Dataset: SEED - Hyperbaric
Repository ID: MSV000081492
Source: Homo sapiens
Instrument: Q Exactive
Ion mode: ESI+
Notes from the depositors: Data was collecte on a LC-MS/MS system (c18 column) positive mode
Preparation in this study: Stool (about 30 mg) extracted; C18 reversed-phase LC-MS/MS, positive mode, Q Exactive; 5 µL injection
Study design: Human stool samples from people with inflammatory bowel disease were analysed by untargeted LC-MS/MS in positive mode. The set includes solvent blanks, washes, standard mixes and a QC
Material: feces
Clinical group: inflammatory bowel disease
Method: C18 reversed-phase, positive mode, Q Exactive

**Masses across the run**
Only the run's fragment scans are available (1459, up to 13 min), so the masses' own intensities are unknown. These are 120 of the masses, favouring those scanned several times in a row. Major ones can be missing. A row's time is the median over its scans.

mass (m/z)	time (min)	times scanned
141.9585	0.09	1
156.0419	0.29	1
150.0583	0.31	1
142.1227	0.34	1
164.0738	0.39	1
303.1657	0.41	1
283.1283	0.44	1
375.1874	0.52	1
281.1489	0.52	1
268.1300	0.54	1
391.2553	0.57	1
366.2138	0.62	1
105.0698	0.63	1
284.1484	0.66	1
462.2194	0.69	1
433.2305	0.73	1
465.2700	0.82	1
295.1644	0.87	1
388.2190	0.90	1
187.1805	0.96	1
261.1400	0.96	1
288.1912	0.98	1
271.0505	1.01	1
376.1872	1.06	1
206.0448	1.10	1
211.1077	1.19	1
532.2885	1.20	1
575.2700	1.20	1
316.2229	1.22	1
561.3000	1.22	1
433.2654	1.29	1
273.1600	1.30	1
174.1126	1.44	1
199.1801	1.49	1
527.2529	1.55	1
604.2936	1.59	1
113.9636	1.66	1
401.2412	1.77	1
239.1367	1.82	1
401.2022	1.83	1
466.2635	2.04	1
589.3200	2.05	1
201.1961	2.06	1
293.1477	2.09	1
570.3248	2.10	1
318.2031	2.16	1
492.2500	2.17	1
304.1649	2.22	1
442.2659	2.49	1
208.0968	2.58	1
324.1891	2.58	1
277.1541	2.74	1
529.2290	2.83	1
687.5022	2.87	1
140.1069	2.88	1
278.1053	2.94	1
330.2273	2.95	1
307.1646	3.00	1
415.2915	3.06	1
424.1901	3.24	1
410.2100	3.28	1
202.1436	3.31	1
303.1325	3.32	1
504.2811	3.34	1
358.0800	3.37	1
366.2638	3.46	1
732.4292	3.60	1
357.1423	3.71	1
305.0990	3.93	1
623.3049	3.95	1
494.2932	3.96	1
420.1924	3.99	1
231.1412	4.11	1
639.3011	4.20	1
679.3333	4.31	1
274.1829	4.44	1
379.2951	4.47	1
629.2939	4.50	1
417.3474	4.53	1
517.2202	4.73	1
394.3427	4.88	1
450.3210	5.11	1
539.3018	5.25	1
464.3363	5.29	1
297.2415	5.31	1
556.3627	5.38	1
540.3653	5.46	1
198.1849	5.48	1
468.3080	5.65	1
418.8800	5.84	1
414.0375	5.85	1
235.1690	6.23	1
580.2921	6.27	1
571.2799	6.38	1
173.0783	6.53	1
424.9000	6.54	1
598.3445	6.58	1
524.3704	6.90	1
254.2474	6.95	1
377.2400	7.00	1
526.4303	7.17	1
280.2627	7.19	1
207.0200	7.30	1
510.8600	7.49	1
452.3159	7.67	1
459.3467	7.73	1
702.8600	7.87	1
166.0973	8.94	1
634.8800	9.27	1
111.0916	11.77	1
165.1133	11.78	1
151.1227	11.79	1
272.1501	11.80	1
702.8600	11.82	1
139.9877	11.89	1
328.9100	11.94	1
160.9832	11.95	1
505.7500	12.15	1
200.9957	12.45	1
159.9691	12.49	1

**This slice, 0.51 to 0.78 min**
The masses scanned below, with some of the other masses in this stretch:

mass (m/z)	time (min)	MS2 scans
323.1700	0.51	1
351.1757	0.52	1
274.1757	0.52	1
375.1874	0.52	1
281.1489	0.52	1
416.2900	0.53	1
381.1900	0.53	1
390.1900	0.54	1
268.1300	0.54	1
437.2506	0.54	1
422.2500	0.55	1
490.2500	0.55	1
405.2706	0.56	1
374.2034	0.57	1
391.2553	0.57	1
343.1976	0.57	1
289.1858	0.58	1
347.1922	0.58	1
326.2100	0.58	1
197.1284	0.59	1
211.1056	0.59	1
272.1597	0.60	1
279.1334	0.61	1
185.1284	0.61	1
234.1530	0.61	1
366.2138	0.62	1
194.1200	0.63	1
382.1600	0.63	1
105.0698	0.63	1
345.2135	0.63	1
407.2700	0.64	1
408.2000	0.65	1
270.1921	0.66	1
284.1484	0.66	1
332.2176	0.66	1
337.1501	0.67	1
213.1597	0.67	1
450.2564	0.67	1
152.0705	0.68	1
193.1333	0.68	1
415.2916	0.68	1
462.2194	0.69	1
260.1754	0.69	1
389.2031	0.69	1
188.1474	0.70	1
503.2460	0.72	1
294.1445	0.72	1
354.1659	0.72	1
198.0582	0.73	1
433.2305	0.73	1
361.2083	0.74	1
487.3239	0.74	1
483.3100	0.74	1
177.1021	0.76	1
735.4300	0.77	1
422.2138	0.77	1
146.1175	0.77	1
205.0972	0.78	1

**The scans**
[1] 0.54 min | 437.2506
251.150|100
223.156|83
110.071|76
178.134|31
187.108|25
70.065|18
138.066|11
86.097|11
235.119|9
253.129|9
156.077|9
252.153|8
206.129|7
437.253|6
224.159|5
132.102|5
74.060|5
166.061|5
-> Ion C20H33N6O5+, likely [M+H]+ of C20H32N6O5; structure open.
Peak assignments: 437.253 C20H33N6O5+ precursor; 253.129 C11H17N4O3+; 251.150 C12H19N4O2+; 235.119 C11H15N4O2+; 223.156 C11H19N4O+; 206.129 C11H16N3O+; 187.108 C8H15N2O3+; 178.134 C10H16N3+; 166.061 C7H8N3O2+; 156.077 C6H10N3O2+; 138.066 C6H8N3O+; 132.102 C6H14NO2+; 110.071 C5H8N3+; 86.097 C5H12N+; 74.060 C3H8NO+; 70.065 C4H8N+
Chance of each structure for C20H32N6O5 [M+H]+: CCC(C)C(NC(=O)C(N)Cc1cnc[nH]1)C(=O)N1CCCC1C(=O)NC(C)C(=O)O (in silico) (9%); CC(C)CC(NC(=O)C(N)Cc1cnc[nH]1)C(=O)N1CCCC1C(=O)NC(C)C(=O)O (in silico) (4%); something else (87%)

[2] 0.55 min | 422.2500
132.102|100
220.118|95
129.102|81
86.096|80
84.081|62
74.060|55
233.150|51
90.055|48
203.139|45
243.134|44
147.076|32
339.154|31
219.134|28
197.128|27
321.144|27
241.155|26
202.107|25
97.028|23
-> Ion C18H36N3O8+, likely [M+H]+ of C18H35N3O8; structure open. This scan alone may not settle the call.
Peak assignments: 243.134 C11H19N2O4+; 241.155 C12H21N2O3+; 233.150 C10H21N2O4+; 220.118 C9H18NO5+; 219.134 C9H19N2O4+; 203.139 C9H19N2O3+; 202.107 C9H16NO4+; 197.128 C10H17N2O2+; 147.076 C5H11N2O3+; 132.102 C6H14NO2+; 129.102 C6H13N2O+; 97.028 C5H5O2+; 90.055 C3H8NO2+; 86.096 C5H12N+; 84.081 C5H10N+; 74.060 C3H8NO+

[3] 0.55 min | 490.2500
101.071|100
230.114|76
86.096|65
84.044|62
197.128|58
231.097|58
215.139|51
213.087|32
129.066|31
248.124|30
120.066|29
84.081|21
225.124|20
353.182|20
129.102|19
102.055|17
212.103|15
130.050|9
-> Ion C20H36N5O9+, likely [M+H]+ of C20H35N5O9; structure open.
Peak assignments: 353.182 C16H25N4O5+; 248.124 C9H18N3O5+; 231.097 C9H15N2O5+; 230.114 C9H16N3O4+; 225.124 C11H17N2O3+; 215.139 C10H19N2O3+; 213.087 C9H13N2O4+; 212.103 C9H14N3O3+; 197.128 C10H17N2O2+; 130.050 C5H8NO3+; 129.102 C6H13N2O+; 129.066 C5H9N2O2+; 120.066 C4H10NO3+; 102.055 C4H8NO2+; 101.071 C4H9N2O+; 86.096 C5H12N+; 84.081 C5H10N+; 84.044 C4H6NO+

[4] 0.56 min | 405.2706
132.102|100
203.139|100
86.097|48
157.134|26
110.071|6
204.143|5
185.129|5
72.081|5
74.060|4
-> The ion is C18H37N4O6+.
Peak assignments: 203.139 C9H19N2O3+; 185.129 C9H17N2O2+; 157.134 C8H17N2O+; 132.102 C6H14NO2+; 110.071 C5H8N3+; 86.097 C5H12N+; 74.060 C3H8NO+; 72.081 C4H10N+

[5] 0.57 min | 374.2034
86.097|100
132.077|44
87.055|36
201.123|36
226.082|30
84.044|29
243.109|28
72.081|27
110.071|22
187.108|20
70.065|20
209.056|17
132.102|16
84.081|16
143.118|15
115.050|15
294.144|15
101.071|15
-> Ion C15H28N5O6+, likely [M+H]+ of C15H27N5O6; structure open.
Peak assignments: 294.144 C14H20N3O4+; 243.109 C9H15N4O4+; 226.082 C9H12N3O4+; 201.123 C9H17N2O3+; 187.108 C8H15N2O3+; 143.118 C7H15N2O+; 132.102 C6H14NO2+; 132.077 C4H10N3O2+; 115.050 C4H7N2O2+; 110.071 C5H8N3+; 101.071 C4H9N2O+; 87.055 C3H7N2O+; 86.097 C5H12N+; 84.081 C5H10N+; 84.044 C4H6NO+; 72.081 C4H10N+; 70.065 C4H8N+
Chance of each structure for C15H27N5O6 [M+H]+: Asn-Gln-Ile, CCC(C)C(NC(=O)C(CCC(N)=O)NC(=O)C(N)CC(N)=O)C(=O)O (9%); Asn-Gln-Leu, CC(C)CC(NC(=O)C(CCC(N)=O)NC(=O)C(N)CC(N)=O)C(=O)O (7%); something else (84%)

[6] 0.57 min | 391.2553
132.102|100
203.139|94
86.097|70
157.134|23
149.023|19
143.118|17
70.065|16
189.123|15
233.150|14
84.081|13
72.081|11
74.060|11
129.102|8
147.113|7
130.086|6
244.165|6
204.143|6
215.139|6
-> Tentative formulas, best first: C17H35N4O6+ 0.19. Fragments with one fitting formula: 157.134 C8H17N2O+, 147.113 C6H15N2O2+, 143.118 C7H15N2O+, 132.102 C6H14NO2+, 130.086 C6H12NO2+, 129.102 C6H13N2O+, 86.097 C5H12N+, 84.081 C5H10N+, 74.060 C3H8NO+, 72.081 C4H10N+, 70.065 C4H8N+.

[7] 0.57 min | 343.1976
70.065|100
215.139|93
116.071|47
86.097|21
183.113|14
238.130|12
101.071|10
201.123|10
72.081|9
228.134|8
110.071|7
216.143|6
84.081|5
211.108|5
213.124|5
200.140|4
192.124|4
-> Ion C15H27N4O5+, likely [M+H]+ of C15H26N4O5; structure open.
Peak assignments: 228.134 C10H18N3O3+; 215.139 C10H19N2O3+; 213.124 C10H17N2O3+; 211.108 C10H15N2O3+; 201.123 C9H17N2O3+; 200.140 C9H18N3O2+; 183.113 C9H15N2O2+; 116.071 C5H10NO2+; 110.071 C5H8N3+; 101.071 C4H9N2O+; 86.097 C5H12N+; 84.081 C5H10N+; 72.081 C4H10N+; 70.065 C4H8N+

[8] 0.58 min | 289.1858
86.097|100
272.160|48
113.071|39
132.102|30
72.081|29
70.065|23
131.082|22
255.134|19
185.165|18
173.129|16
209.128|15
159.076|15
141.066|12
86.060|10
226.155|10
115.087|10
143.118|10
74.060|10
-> The ion is C12H25N4O4+.
Peak assignments: 272.160 C12H22N3O4+; 226.155 C11H20N3O2+; 209.128 C11H17N2O2+; 185.165 C10H21N2O+; 173.129 C8H17N2O2+; 159.076 C6H11N2O3+; 143.118 C7H15N2O+; 141.066 C6H9N2O2+; 132.102 C6H14NO2+; 131.082 C5H11N2O2+; 115.087 C5H11N2O+; 113.071 C5H9N2O+; 86.097 C5H12N+; 86.060 C4H8NO+; 74.060 C3H8NO+; 72.081 C4H10N+; 70.065 C4H8N+

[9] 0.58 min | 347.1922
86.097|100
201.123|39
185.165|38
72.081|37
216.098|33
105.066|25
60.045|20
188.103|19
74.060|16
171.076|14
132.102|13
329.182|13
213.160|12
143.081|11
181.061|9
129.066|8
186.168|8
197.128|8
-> [M+H]+ of C14H26N4O6; a weak lead is Ser-Gln-Ile, CCC(C)C(NC(=O)C(CCC(N)=O)NC(=O)C(N)CO)C(=O)O or something close to it.
Peak assignments: 329.182 C14H25N4O5+; 216.098 C8H14N3O4+; 213.160 C11H21N2O2+; 201.123 C9H17N2O3+; 197.128 C10H17N2O2+; 188.103 C7H14N3O3+; 185.165 C10H21N2O+; 181.061 C8H9N2O3+; 171.076 C7H11N2O3+; 143.081 C6H11N2O2+; 132.102 C6H14NO2+; 129.066 C5H9N2O2+; 105.066 C3H9N2O2+; 86.097 C5H12N+; 74.060 C3H8NO+; 72.081 C4H10N+; 60.045 C2H6NO+
Chance of each structure for C14H26N4O6 [M+H]+: Ser-Gln-Ile, CCC(C)C(NC(=O)C(CCC(N)=O)NC(=O)C(N)CO)C(=O)O (12%); Gln-Ser-Ile, CCC(C)C(NC(=O)C(CO)NC(=O)C(N)CCC(N)=O)C(=O)O (5%); Ser-Gln-Leu, CC(C)CC(NC(=O)C(CCC(N)=O)NC(=O)C(N)CO)C(=O)O (4%); Gln-Ser-Leu, CC(C)CC(NC(=O)C(CO)NC(=O)C(N)CCC(N)=O)C(=O)O (3%); something else (76%)

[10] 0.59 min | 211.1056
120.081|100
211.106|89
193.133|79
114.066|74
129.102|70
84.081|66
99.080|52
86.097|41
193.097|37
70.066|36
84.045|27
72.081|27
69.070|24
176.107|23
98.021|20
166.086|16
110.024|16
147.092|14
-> Ion C8H16N2NaO3+, likely [M+Na]+ of C8H16N2O3; structure open. This scan alone may not settle the call.
Peak assignments: 211.106 C8H16N2NaO3+ precursor; 129.102 C6H13N2O+; 120.081 C8H10N+; 110.024 C5H4NO2+; 99.080 C6H11O+; 98.021 C2H5NNaO2+; 86.097 C5H12N+; 84.081 C5H10N+; 84.045 C4H6NO+; 72.081 C4H10N+; 70.066 C4H8N+; 69.070 C5H9+

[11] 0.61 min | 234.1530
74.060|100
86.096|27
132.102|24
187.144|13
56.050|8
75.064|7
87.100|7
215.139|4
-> [M+H]+ of C10H20N2O4; a weak lead is Ile-Thr, CCC(C)C(N)C(=O)NC(C(=O)O)C(C)O or something close to it. What was isolated is the M+1 isotope of that ion.

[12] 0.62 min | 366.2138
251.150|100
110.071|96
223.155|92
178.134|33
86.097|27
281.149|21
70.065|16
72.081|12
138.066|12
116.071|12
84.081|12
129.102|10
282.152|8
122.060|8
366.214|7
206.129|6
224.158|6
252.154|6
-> [M+H]+ of C17H27N5O4; a weak lead is CC(C)CC(N)C(=O)NC(Cc1cnc[nH]1)C(=O)N1CCCC1C(=O)O or something close to it.
Peak assignments: 366.214 C17H28N5O4+ precursor; 281.149 C14H21N2O4+; 251.150 C12H19N4O2+; 223.155 C11H19N4O+; 206.129 C11H16N3O+; 178.134 C10H16N3+; 138.066 C6H8N3O+; 129.102 C6H13N2O+; 122.060 C7H8NO+; 116.071 C5H10NO2+; 110.071 C5H8N3+; 86.097 C5H12N+; 84.081 C5H10N+; 72.081 C4H10N+; 70.065 C4H8N+
Chance of each structure for C17H27N5O4 [M+H]+: CC(C)CC(N)C(=O)NC(Cc1cnc[nH]1)C(=O)N1CCCC1C(=O)O (4%); CC(C)CC(NC(=O)C(N)Cc1cnc[nH]1)C(=O)N1CCCC1C(=O)O (4%); CCC(C)C(NC(=O)C(N)Cc1cnc[nH]1)C(=O)N1CCCC1C(=O)O (4%); something else (88%)

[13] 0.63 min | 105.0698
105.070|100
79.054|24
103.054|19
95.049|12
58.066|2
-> The ion is C8H9+.

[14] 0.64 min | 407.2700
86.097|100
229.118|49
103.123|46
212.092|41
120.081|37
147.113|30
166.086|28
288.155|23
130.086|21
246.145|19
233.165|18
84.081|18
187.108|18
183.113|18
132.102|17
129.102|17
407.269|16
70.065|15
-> Fragments with one fitting formula: 147.113 C6H15N2O2+, 132.102 C6H14NO2+, 130.086 C6H12NO2+, 129.102 C6H13N2O+, 120.081 C8H10N+, 103.123 C5H15N2+, 86.097 C5H12N+, 84.081 C5H10N+, 70.065 C4H8N+.

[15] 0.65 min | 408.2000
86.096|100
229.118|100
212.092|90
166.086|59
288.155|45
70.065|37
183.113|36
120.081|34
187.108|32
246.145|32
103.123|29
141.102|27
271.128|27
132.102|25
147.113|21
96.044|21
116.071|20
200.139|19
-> Fragments with one fitting formula: 147.113 C6H15N2O2+, 141.102 C7H13N2O+, 132.102 C6H14NO2+, 120.081 C8H10N+, 116.071 C5H10NO2+, 103.123 C5H15N2+, 96.044 C5H6NO+, 86.096 C5H12N+, 70.065 C4H8N+.

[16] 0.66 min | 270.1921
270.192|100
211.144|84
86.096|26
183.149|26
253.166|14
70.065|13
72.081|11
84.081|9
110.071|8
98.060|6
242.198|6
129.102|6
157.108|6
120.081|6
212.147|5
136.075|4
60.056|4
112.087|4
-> [M+H]+ of C12H23N5O2; a weak lead is cyclo(L-Leu-Arg), CC(C)CC1NC(=O)C(CCCNC(=N)N)NC1=O or something close to it.
Peak assignments: 270.192 C12H24N5O2+ precursor; 253.166 C12H21N4O2+; 242.198 C11H24N5O+; 211.144 C11H19N2O2+; 183.149 C10H19N2O+; 157.108 C6H13N4O+; 136.075 C8H10NO+; 129.102 C6H13N2O+; 120.081 C8H10N+; 112.087 C5H10N3+; 110.071 C5H8N3+; 98.060 C5H8NO+; 86.096 C5H12N+; 84.081 C5H10N+; 72.081 C4H10N+; 70.065 C4H8N+
Chance of each structure for C12H23N5O2 [M+H]+: cyclo(L-Leu-Arg), CC(C)CC1NC(=O)C(CCCNC(=N)N)NC1=O (36%); CCC(C)C1NC(=O)C(CCCNC(=N)N)NC1=O (in silico) (8%); something else (56%)

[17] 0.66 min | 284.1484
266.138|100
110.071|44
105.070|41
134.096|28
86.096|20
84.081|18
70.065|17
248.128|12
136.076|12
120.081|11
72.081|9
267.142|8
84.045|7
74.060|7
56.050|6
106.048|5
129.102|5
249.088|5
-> Ion C14H22NO5+, likely [M+H]+ of C14H21NO5; structure open.
Peak assignments: 266.138 C14H20NO4+; 248.128 C14H18NO3+; 136.076 C8H10NO+; 134.096 C9H12N+; 120.081 C8H10N+; 105.070 C8H9+; 86.096 C5H12N+; 84.081 C5H10N+; 84.045 C4H6NO+; 74.060 C3H8NO+; 72.081 C4H10N+; 70.065 C4H8N+; 56.050 C3H6N+

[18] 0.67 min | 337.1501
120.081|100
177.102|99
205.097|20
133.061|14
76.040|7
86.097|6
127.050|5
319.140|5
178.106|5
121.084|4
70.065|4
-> [M+H]+ of C15H20N4O5; a weak lead is NCC(=O)NC(Cc1ccccc1)C(=O)NCC(=O)NCC(=O)O or something close to it.
Peak assignments: 319.140 C15H19N4O4+; 205.097 C11H13N2O2+; 177.102 C10H13N2O+; 133.061 C4H9N2O3+; 127.050 C5H7N2O2+; 120.081 C8H10N+; 86.097 C5H12N+; 76.040 C2H6NO2+; 70.065 C4H8N+

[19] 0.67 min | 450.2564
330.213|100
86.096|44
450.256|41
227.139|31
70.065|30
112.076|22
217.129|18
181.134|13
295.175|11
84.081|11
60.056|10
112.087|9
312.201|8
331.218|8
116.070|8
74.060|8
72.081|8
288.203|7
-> Best ion formula, uncertain: C18H36N5O8+.
Peak assignments: 450.256 C18H36N5O8+ precursor; 330.213 C14H28N5O4+; 312.201 C13H30NO7+; 295.175 C13H27O7+; 288.203 C12H26N5O3+; 227.139 C11H19N2O3+; 217.129 C8H17N4O3+; 181.134 C10H17N2O+; 116.070 C5H10NO2+; 112.087 C5H10N3+; 112.076 C6H10NO+; 86.096 C5H12N+; 84.081 C5H10N+; 74.060 C3H8NO+; 72.081 C4H10N+; 70.065 C4H8N+

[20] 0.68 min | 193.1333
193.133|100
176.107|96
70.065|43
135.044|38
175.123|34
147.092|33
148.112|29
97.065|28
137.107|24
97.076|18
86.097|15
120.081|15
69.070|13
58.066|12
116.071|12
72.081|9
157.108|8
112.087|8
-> Best ion formula, uncertain: C11H17N2O+.
Peak assignments: 193.133 C11H17N2O+ precursor; 176.107 C11H14NO+; 175.123 C11H15N2+; 148.112 C10H14N+; 147.092 C9H11N2+; 137.107 C8H13N2+; 120.081 C8H10N+; 97.076 C5H9N2+; 97.065 C6H9O+; 86.097 C5H12N+; 72.081 C4H10N+; 70.065 C4H8N+; 69.070 C5H9+; 58.066 C3H8N+

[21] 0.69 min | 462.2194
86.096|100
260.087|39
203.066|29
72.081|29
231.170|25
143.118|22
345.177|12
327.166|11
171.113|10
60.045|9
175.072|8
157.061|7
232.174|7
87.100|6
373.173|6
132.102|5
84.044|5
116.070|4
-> Ion C18H32N5O9+, likely [M+H]+ of C18H31N5O9; structure open.
Peak assignments: 373.173 C15H25N4O7+; 345.177 C14H25N4O6+; 260.087 C9H14N3O6+; 231.170 C11H23N2O3+; 203.066 C7H11N2O5+; 175.072 C6H11N2O4+; 171.113 C8H15N2O2+; 157.061 C6H9N2O3+; 143.118 C7H15N2O+; 132.102 C6H14NO2+; 116.070 C5H10NO2+; 86.096 C5H12N+; 84.044 C4H6NO+; 72.081 C4H10N+; 60.045 C2H6NO+

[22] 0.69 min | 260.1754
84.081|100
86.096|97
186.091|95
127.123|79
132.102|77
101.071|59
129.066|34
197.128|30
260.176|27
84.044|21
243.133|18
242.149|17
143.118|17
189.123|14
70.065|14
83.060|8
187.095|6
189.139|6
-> Tentative formulas, best first: C15H22N3O+ 0.27. Fragments with one fitting formula: 127.123 C7H15N2+, 101.071 C4H9N2O+, 86.096 C5H12N+, 84.081 C5H10N+, 84.044 C4H6NO+, 83.060 C4H7N2+, 70.065 C4H8N+.

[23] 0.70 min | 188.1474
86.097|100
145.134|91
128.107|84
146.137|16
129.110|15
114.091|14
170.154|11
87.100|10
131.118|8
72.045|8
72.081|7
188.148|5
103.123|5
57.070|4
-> [M+H]+ of C9H18N2O2: N-(5-acetamidopentyl)acetamide, CC(=O)NCCCCCNC(C)=O. Likely class: Carboxylic acids and derivatives. What was isolated is the M+1 isotope of that ion.

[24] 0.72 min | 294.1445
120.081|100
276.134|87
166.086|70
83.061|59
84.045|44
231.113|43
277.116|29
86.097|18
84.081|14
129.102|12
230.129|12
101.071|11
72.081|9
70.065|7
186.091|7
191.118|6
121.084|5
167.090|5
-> [M+H]+ of C14H19N3O4; a weak lead is Gln-Phe, NC(=O)CCC(N)C(=O)NC(Cc1ccccc1)C(=O)O or something close to it.
Peak assignments: 276.134 C14H18N3O3+; 231.113 C13H15N2O2+; 230.129 C13H16N3O+; 191.118 C11H15N2O+; 186.091 C12H12NO+; 166.086 C9H12NO2+; 129.102 C6H13N2O+; 120.081 C8H10N+; 101.071 C4H9N2O+; 86.097 C5H12N+; 84.081 C5H10N+; 84.045 C4H6NO+; 83.061 C4H7N2+; 72.081 C4H10N+; 70.065 C4H8N+

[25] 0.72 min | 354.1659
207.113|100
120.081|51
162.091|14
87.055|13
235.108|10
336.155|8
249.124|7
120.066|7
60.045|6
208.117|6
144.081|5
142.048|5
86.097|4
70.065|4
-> [M+H]+ of C16H23N3O6; a weak lead is Ser-Phe-Thr, CC(O)C(NC(=O)C(Cc1ccccc1)NC(=O)C(N)CO)C(=O)O or something close to it.
Peak assignments: 336.155 C16H22N3O5+; 249.124 C13H17N2O3+; 235.108 C12H15N2O3+; 207.113 C11H15N2O2+; 162.091 C10H12NO+; 144.081 C10H10N+; 120.081 C8H10N+; 120.066 C4H10NO3+; 87.055 C3H7N2O+; 86.097 C5H12N+; 70.065 C4H8N+; 60.045 C2H6NO+

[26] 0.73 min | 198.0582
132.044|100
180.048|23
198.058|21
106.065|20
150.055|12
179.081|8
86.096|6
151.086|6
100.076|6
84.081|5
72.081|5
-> Best ion formula, uncertain: C9H12NO2S+.
Peak assignments: 198.058 C9H12NO2S+ precursor; 180.048 C9H10NOS+; 150.055 C8H8NO2+; 132.044 C8H6NO+; 106.065 C7H8N+; 100.076 C5H10NO+; 84.081 C5H10N+

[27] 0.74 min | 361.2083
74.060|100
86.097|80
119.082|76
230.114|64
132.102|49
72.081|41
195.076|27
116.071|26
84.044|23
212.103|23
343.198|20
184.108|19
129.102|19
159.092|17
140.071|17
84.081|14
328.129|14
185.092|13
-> Ion C15H29N4O6+, likely [M+H]+ of C15H28N4O6; structure open.
Peak assignments: 343.198 C15H27N4O5+; 230.114 C9H16N3O4+; 212.103 C9H14N3O3+; 195.076 C9H11N2O3+; 185.092 C8H13N2O3+; 184.108 C8H14N3O2+; 159.092 C10H11N2+; 140.071 C7H10NO2+; 132.102 C6H14NO2+; 129.102 C6H13N2O+; 119.082 C4H11N2O2+; 116.071 C5H10NO2+; 86.097 C5H12N+; 84.081 C5H10N+; 84.044 C4H6NO+; 74.060 C3H8NO+; 72.081 C4H10N+
Chance of each structure for C15H28N4O6 [M+H]+: Thr-Gln-Leu, CC(C)CC(NC(=O)C(CCC(N)=O)NC(=O)C(N)C(C)O)C(=O)O (17%); Thr-Gln-Ile, CCC(C)C(NC(=O)C(CCC(N)=O)NC(=O)C(N)C(C)O)C(=O)O (9%); something else (74%)

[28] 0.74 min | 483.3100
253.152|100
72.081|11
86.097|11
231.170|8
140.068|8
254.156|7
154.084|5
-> Fragments with one fitting formula: 86.097 C5H12N+, 72.081 C4H10N+.

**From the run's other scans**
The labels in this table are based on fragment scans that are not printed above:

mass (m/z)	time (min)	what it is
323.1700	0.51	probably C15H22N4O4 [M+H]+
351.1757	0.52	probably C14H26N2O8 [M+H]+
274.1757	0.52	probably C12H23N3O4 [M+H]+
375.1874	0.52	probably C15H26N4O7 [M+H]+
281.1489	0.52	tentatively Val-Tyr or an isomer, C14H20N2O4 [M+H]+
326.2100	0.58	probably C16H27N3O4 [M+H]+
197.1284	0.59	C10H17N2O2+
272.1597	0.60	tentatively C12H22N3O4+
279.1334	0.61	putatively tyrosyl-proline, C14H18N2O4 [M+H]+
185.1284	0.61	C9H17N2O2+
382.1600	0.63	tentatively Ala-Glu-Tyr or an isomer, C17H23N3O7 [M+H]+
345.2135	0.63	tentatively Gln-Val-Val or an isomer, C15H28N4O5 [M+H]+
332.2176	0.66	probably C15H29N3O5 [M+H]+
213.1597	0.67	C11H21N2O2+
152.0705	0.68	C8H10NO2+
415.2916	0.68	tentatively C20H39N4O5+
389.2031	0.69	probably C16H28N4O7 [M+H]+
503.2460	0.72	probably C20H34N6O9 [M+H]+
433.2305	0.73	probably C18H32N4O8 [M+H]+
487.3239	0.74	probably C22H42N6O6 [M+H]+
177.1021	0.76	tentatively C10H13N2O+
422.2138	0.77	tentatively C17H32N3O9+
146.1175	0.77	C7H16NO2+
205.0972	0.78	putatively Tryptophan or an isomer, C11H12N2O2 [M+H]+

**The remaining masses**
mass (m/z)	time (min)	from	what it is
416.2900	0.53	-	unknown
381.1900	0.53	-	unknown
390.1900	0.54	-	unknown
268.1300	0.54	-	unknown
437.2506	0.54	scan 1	probably C20H32N6O5 [M+H]+
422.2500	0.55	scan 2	probably C18H35N3O8 [M+H]+
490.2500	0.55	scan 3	probably C20H35N5O9 [M+H]+
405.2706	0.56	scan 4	C18H37N4O6+
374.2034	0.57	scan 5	probably C15H27N5O6 [M+H]+
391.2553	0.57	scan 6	unknown
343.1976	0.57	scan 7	probably C15H26N4O5 [M+H]+
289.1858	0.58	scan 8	C12H25N4O4+
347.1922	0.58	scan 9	tentatively Ser-Gln-Ile or an isomer, C14H26N4O6 [M+H]+
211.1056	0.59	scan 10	probably C8H16N2O3 [M+Na]+
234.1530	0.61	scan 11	perhaps an isotope peak of C10H21N2O4+
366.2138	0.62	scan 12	tentatively CC(C)CC(N)C(=O)NC(Cc1cnc[nH]1)C(=O)N1CCCC1C(=O)O or an isomer, C17H27N5O4 [M+H]+
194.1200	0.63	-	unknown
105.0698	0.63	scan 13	probably C8H9+
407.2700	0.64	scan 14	unknown
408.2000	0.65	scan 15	unknown
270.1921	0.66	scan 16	tentatively cyclo(L-Leu-Arg) or an isomer, C12H23N5O2 [M+H]+
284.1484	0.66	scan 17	probably C14H21NO5 [M+H]+
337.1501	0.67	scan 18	tentatively NCC(=O)NC(Cc1ccccc1)C(=O)NCC(=O)NCC(=O)O or an isomer, C15H20N4O5 [M+H]+
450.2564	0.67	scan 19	tentatively C18H36N5O8+
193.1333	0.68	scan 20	tentatively C11H17N2O+
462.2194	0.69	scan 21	probably C18H31N5O9 [M+H]+
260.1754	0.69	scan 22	unknown
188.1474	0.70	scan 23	perhaps an isotope peak of C9H19N2O2+
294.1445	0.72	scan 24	tentatively Gln-Phe or an isomer, C14H19N3O4 [M+H]+
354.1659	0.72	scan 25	tentatively Ser-Phe-Thr or an isomer, C16H23N3O6 [M+H]+
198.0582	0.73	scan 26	tentatively C9H12NO2S+
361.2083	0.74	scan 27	probably C15H28N4O6 [M+H]+
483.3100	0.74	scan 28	unknown
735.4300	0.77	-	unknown